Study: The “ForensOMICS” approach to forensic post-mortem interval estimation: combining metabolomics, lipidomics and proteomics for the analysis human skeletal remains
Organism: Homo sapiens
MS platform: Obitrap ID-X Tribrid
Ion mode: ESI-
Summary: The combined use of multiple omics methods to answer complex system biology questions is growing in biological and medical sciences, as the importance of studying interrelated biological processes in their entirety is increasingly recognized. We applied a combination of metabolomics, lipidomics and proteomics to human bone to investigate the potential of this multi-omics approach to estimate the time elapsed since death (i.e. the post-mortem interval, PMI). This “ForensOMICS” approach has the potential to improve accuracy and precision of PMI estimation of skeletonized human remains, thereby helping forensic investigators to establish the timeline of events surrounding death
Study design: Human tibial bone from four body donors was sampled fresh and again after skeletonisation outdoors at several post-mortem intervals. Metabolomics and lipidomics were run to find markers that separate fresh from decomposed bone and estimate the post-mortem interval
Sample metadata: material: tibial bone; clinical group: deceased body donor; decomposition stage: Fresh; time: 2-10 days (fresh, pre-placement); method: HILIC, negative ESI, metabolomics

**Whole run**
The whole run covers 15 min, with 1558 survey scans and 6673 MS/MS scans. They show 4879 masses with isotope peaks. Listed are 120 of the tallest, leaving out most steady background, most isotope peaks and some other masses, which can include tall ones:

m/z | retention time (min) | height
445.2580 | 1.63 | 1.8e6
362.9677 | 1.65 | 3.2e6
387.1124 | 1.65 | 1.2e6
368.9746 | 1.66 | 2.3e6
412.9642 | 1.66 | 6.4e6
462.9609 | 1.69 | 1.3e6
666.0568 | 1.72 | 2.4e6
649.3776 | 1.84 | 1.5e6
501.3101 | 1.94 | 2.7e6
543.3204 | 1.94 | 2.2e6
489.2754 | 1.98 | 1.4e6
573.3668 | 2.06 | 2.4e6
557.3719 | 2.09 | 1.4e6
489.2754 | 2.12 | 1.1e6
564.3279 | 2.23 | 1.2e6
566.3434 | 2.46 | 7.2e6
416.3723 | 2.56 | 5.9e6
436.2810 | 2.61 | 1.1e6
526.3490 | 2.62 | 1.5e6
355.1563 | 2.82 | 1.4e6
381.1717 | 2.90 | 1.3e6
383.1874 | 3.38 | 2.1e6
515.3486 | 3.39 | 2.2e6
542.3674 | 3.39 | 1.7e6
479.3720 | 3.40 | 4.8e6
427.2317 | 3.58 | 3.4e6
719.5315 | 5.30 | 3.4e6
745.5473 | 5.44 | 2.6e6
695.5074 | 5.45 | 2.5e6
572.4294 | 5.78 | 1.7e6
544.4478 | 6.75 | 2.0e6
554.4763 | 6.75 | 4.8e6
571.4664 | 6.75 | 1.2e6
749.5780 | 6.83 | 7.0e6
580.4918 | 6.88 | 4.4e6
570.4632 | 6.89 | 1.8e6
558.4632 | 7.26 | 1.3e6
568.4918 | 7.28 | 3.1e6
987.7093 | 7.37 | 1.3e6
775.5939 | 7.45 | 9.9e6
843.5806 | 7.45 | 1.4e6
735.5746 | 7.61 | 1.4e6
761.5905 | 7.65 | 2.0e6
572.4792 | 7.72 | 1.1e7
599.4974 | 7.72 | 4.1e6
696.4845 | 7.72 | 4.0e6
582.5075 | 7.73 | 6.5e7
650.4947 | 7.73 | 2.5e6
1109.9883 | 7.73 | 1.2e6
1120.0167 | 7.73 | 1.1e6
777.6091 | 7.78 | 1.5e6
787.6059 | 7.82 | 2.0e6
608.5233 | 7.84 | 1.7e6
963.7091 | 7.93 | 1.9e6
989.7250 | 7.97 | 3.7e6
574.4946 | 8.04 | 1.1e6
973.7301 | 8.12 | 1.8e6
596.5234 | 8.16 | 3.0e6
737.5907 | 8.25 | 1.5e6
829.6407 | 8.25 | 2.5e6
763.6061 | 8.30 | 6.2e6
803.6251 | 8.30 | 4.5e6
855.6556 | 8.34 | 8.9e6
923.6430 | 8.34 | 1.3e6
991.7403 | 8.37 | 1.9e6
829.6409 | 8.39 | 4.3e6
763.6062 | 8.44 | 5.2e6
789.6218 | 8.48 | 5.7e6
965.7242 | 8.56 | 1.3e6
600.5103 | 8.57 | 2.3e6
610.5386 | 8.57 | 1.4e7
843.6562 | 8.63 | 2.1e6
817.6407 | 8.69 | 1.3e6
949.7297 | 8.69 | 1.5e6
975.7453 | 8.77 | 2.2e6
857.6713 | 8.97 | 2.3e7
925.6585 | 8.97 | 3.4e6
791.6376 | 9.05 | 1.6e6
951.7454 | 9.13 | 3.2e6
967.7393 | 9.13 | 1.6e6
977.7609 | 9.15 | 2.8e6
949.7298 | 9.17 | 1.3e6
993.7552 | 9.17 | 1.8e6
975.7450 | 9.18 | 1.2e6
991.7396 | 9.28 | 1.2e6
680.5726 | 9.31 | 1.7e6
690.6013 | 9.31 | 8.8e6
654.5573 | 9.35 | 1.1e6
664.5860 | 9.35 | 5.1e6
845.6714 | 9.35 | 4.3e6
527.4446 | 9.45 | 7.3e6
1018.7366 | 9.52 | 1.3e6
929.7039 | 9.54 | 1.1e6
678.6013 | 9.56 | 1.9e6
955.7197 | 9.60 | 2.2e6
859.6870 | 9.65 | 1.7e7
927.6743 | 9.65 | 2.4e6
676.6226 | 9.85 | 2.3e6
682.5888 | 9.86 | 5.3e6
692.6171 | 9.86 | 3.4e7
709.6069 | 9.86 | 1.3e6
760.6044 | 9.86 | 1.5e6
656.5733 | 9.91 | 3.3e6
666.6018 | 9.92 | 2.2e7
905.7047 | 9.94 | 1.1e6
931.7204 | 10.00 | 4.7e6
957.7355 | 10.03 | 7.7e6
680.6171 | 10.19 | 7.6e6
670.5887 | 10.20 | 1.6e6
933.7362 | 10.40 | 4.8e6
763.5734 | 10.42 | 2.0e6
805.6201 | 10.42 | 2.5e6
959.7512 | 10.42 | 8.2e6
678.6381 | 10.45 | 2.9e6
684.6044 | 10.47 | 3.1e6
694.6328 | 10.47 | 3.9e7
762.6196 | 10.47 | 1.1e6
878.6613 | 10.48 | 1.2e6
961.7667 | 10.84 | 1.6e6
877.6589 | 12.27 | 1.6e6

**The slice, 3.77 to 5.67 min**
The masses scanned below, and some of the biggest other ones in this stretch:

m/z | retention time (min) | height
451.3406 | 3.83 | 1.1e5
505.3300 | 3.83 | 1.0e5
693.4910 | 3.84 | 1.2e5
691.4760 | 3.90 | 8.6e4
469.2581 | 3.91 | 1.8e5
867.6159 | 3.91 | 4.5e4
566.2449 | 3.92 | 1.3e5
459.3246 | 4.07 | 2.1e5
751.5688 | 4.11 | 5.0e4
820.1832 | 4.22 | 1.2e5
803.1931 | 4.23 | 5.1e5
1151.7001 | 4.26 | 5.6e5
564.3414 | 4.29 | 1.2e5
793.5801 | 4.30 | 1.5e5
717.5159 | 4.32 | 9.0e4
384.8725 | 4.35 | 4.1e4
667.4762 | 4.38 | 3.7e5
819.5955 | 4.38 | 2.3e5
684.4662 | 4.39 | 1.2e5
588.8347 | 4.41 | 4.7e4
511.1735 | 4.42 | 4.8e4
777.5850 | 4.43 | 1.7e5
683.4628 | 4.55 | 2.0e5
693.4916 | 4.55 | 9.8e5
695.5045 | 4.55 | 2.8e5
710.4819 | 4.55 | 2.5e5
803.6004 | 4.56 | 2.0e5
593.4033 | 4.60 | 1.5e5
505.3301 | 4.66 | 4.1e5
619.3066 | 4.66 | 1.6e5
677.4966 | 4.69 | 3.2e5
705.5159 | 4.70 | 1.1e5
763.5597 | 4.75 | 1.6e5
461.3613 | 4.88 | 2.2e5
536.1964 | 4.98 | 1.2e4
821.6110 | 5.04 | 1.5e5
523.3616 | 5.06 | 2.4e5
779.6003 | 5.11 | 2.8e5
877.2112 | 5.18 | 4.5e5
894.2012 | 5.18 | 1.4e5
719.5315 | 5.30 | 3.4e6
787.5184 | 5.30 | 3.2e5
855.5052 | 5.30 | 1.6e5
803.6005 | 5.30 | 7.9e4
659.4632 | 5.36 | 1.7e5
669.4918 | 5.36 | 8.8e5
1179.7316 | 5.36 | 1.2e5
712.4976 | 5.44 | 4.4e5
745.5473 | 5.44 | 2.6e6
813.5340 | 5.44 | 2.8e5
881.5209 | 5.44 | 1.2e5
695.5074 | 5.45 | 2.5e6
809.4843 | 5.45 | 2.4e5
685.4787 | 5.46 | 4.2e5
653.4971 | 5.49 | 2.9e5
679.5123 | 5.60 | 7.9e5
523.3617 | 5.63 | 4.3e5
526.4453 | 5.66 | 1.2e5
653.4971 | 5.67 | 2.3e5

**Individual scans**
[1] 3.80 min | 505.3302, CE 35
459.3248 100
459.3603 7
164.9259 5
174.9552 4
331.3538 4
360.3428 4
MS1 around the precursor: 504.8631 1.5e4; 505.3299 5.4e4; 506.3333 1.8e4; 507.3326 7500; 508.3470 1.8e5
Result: Best ion formula, uncertain: C33H45O4-. This scan alone may not settle the call.
Peaks:
459.3248 = C32H43O2- loss of CH2O2

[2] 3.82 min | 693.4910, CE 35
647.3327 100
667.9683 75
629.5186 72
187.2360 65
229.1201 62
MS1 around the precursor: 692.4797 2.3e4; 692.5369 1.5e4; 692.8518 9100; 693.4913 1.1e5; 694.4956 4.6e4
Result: Best ion formula, uncertain: C38H68F3O7-. This ion alone may not settle the call. Much of the strong signal is not assigned to this ion.

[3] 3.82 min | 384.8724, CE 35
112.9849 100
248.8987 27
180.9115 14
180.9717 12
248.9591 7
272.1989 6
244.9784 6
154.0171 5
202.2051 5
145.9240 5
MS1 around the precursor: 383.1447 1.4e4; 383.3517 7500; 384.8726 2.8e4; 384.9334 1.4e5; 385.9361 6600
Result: Reads as inorganic or metal-containing ion. The spectrum may be mixed.

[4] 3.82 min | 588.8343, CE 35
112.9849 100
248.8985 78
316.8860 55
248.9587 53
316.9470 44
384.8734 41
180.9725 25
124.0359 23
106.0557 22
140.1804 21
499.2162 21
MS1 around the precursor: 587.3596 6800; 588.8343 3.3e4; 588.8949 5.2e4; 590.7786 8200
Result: Reads as inorganic or metal-containing ion. The spectrum may be mixed.

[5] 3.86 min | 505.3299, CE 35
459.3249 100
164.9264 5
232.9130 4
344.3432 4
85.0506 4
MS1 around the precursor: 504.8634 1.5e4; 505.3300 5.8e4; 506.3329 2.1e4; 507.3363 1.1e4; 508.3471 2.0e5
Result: Best ion formula, uncertain: C33H45O4-. This scan alone may not settle the call.
Peaks:
459.3249 = C32H43O2- loss of CH2O2

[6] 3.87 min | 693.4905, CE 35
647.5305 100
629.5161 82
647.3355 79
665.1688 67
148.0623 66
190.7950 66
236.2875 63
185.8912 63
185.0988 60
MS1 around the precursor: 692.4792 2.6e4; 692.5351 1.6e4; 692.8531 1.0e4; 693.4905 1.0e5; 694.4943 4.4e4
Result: Best ion formula, uncertain: C38H68F3O7-. This ion alone may not settle the call. Much of the strong signal is not assigned to this ion.

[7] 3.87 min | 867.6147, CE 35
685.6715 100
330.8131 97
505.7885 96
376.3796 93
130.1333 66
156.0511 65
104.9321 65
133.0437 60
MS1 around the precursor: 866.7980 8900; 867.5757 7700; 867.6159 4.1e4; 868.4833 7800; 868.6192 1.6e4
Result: Best ion formula, uncertain: C49H87O12-. This ion alone may not settle the call. Much of the strong signal is not assigned to this ion.

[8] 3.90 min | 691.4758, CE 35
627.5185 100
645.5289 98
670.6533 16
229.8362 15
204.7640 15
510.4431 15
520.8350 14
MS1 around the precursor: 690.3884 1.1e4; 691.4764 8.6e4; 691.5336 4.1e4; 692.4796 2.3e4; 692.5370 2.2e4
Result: Best ion formula, uncertain: C38H68NaO9-. This ion alone may not settle the call. Much of the strong signal is not assigned to this ion.

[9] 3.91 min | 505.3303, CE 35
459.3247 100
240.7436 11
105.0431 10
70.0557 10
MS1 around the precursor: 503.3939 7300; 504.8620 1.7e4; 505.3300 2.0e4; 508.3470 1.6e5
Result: Best ion formula, uncertain: C33H45O4-. This scan alone may not settle the call.
Peaks:
459.3247 = C32H43O2- loss of CH2O2

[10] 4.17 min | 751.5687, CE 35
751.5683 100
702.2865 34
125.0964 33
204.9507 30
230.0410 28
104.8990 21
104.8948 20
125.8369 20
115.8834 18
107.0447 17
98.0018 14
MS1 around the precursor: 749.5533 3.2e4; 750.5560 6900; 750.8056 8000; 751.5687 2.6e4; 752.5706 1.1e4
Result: Composition C44H79O9-; not identified further. This scan alone may not settle the call.

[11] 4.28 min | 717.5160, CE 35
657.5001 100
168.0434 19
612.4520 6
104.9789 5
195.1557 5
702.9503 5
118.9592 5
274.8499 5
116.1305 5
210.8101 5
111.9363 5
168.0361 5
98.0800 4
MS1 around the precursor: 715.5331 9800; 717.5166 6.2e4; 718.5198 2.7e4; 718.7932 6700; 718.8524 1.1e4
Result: sphingomyelin; SM 32:2;O2; C37H73N2O6P; [M+HCOO]-.

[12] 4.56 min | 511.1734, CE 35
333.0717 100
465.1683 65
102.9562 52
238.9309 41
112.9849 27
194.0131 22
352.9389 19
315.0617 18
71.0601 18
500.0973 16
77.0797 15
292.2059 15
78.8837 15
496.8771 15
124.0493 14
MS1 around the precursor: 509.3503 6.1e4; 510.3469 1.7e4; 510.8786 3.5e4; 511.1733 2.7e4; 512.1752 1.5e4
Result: Neutral losses: CH2O2 to 465.1683. The spectrum may be mixed.

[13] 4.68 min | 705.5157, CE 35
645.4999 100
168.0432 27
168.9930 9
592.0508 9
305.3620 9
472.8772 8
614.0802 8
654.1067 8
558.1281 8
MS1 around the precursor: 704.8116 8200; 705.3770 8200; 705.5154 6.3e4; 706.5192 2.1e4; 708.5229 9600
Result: Lipid: SM 31:1;O2 (C36H73N2O6P, [M+HCOO]-).

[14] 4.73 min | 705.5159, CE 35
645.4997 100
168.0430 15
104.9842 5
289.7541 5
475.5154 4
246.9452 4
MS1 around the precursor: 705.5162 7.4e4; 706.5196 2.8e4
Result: Fragments are those of a sphingomyelin. Mass fits SM 31:1;O2, C36H73N2O6P, as [M+HCOO]-.
Peaks:
168.0430 = C4H11NO4P-

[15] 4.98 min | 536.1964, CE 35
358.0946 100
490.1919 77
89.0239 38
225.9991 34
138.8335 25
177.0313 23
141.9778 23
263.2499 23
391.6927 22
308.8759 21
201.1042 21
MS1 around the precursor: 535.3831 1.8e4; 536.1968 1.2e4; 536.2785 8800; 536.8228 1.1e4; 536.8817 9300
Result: Neutral losses: CH2O2 to 490.1919. The spectrum may be mixed.

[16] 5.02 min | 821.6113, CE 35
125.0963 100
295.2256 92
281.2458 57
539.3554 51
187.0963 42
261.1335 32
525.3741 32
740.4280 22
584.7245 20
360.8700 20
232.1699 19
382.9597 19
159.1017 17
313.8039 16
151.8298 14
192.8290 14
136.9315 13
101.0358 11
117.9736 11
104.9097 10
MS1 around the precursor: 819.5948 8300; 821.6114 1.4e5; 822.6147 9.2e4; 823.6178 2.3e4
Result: Best ion formula, uncertain: C48H85O10-.
Peaks:
125.0963 = C8H13O-
159.1017 = C8H15O3-
187.0963 = C9H15O4-
261.1335 = C12H21O6-
281.2458 = C18H33O2-
295.2256 = C18H31O3-
525.3741 = C30H53O7-
539.3554 = C30H51O8-

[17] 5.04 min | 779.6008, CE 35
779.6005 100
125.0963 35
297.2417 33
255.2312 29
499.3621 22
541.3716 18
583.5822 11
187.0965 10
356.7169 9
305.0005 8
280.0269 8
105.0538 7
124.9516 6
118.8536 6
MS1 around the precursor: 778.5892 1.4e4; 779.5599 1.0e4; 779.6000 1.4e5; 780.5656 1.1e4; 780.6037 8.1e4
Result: C46H83O9-; most likely C46H84O9 as [M-H]-. No structure assigned.
Peaks:
105.0538 = C4H9O3-
125.0963 = C8H13O-
187.0965 = C9H15O4-
255.2312 = C16H31O2-
297.2417 = C18H33O3-
499.3621 = C28H51O7-
541.3716 = C30H53O8-
583.5822 = C41H75O-
779.6005 = C46H83O9- (precursor)

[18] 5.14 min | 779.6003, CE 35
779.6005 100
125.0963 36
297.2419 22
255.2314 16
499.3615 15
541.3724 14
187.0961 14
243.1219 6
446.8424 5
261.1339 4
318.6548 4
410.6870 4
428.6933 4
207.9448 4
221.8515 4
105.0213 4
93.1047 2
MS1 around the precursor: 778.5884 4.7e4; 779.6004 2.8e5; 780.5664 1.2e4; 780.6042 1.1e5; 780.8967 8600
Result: C46H83O9-; most likely C46H84O9 as [M-H]-. No structure assigned.
Peaks:
125.0963 = C8H13O-
187.0961 = C9H15O4-
243.1219 = C12H19O5-
255.2314 = C16H31O2-
261.1339 = C12H21O6-
297.2419 = C18H33O3-
499.3615 = C28H51O7-
541.3724 = C30H53O8-
779.6005 = C46H83O9- (precursor)

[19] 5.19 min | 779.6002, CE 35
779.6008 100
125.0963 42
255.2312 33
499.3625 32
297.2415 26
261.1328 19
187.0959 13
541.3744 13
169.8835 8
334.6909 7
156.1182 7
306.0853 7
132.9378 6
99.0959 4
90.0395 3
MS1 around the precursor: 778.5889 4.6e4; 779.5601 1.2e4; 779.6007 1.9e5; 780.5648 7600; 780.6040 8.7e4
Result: C46H83O9-; most likely C46H84O9 as [M-H]-. No structure assigned.
Peaks:
125.0963 = C8H13O-
187.0959 = C9H15O4-
255.2312 = C16H31O2-
261.1328 = C12H21O6-
297.2415 = C18H33O3-
499.3625 = C28H51O7-
541.3744 = C30H53O8-
779.6008 = C46H83O9- (precursor)

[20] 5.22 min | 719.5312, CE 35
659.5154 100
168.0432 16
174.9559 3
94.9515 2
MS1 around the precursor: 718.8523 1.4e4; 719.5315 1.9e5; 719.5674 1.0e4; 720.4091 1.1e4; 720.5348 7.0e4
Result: Fragments are those of a sphingomyelin. Mass fits SM 32:1;O2, C37H75N2O6P, as [M+HCOO]-.

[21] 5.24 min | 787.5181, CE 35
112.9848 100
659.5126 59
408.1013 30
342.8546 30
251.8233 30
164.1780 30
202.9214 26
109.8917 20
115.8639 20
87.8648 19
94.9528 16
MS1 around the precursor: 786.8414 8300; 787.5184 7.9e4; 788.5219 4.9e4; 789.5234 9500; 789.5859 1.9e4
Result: Appears at about the same time as scan 20, and the two masses fit one molecule, C37H75N2O6P, as [M+HCOO]- there and [M+HCOO+HCOONa]- here. That would make the ion C39H77N2NaO10P-.
Peaks:
94.9528 = O4P-
112.9848 = C2H2NaO4-

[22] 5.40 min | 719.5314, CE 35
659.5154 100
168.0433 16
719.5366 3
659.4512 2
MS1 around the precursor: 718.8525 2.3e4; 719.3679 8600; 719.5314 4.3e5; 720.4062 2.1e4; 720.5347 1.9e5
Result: sphingomyelin; SM 32:1;O2; C37H75N2O6P; [M+HCOO]-.

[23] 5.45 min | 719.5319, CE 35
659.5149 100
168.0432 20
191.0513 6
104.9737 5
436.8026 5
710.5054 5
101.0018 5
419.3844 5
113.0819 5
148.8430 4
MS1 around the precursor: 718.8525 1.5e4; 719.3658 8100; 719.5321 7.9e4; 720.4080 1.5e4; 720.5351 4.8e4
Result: Lipid: SM 32:1;O2 (C37H75N2O6P, [M+HCOO]-).
Peaks:
101.0018 = H6O4P-
104.9737 = C2H2O3P-
659.5149 = C36H72N2O6P- loss of C2H4O2

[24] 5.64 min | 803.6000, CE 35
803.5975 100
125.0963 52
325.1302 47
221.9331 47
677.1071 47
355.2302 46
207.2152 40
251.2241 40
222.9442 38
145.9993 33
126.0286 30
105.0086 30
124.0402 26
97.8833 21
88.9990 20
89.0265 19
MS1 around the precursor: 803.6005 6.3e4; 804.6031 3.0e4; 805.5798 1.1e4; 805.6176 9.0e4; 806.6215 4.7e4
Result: Composition C48H83O9-; not identified further. This scan alone may not settle the call. Much of the strong signal is not assigned to this ion.

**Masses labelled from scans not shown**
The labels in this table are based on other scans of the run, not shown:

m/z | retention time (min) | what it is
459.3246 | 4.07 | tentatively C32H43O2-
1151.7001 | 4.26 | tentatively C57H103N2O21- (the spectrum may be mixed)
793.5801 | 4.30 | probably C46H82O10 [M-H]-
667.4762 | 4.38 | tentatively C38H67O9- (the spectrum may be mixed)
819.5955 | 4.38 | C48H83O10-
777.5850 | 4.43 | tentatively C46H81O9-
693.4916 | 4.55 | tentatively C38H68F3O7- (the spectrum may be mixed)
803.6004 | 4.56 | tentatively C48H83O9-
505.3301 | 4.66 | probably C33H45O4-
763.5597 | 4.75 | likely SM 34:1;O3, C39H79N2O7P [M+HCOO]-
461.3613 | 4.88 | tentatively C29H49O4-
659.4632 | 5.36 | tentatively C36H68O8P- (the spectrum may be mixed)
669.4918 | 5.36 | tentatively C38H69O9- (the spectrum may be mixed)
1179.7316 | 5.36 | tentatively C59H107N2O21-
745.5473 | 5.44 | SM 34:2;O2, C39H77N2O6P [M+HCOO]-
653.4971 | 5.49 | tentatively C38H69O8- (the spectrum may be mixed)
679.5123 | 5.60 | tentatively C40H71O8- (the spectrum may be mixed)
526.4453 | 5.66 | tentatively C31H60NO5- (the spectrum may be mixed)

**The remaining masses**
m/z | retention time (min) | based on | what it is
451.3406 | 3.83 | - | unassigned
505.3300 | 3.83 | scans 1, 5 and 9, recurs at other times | tentatively C33H45O4- (perhaps background, or a peak's tail)
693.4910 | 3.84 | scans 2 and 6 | tentatively C38H68F3O7- (the spectrum may be mixed)
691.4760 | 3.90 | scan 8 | tentatively C38H68NaO9- (the spectrum may be mixed)
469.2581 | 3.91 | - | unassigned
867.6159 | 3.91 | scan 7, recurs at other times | tentatively C49H87O12- (the spectrum may be mixed) (perhaps background, or a peak's tail)
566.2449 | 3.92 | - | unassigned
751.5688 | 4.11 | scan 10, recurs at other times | probably C44H79O9- (perhaps background, or a peak's tail)
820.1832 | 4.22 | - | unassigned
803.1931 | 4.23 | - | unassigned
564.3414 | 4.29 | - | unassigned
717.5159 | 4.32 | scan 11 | SM 32:2;O2, C37H73N2O6P [M+HCOO]-
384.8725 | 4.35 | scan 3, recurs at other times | probably an inorganic or metal-containing ion (perhaps background, or a peak's tail)
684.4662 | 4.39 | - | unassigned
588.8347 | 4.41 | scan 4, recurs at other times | probably an inorganic or metal-containing ion (perhaps background, or a peak's tail)
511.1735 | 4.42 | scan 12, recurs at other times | unassigned (perhaps background, or a peak's tail)
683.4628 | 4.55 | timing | probably [M+Cl]- of the molecule that gives 693.4916 (tentatively C37H67F3O5)
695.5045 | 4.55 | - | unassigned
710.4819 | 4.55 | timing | probably [M+NO3]- of the molecule that gives 693.4916 (tentatively C37H67F3O5)
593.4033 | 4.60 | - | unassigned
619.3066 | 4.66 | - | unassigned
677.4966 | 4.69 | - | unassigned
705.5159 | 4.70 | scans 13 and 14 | SM 31:1;O2, C36H73N2O6P [M+HCOO]-
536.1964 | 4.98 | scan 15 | unassigned
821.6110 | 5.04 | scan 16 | tentatively C48H85O10-
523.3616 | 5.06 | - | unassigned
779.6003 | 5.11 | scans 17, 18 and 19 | probably C46H84O9 [M-H]-
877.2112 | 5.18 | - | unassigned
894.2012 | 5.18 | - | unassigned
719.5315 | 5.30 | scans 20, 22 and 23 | SM 32:1;O2, C37H75N2O6P [M+HCOO]-
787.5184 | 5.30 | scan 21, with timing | probably [M+HCOO+HCOONa]- of the molecule that gives 719.5315 (SM 32:1;O2)
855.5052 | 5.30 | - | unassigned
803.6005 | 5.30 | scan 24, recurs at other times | probably C48H83O9- (the spectrum may be mixed) (perhaps background, or a peak's tail)
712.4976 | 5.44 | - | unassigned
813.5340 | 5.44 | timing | probably [M+HCOO+HCOONa]- of the molecule that gives 745.5473 (SM 34:2;O2)
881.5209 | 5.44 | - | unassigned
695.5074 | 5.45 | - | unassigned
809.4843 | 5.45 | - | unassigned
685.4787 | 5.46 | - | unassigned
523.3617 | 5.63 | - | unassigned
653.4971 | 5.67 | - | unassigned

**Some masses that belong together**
- At 4.55 min, 3 masses probably come from one molecule, C37H67F3O5: 693.4916 [M+HCOO]-, 683.4628 [M+Cl]- and 710.4819 [M+NO3]-.
- At 5.30 min, 2 masses probably come from one molecule, SM 32:1;O2 (C37H75N2O6P): 719.5315 [M+HCOO]- and 787.5184 [M+HCOO+HCOONa]-.
- At 5.44 min, 2 masses probably come from one molecule, SM 34:2;O2 (C39H77N2O6P): 745.5473 [M+HCOO]- and 813.5340 [M+HCOO+HCOONa]-.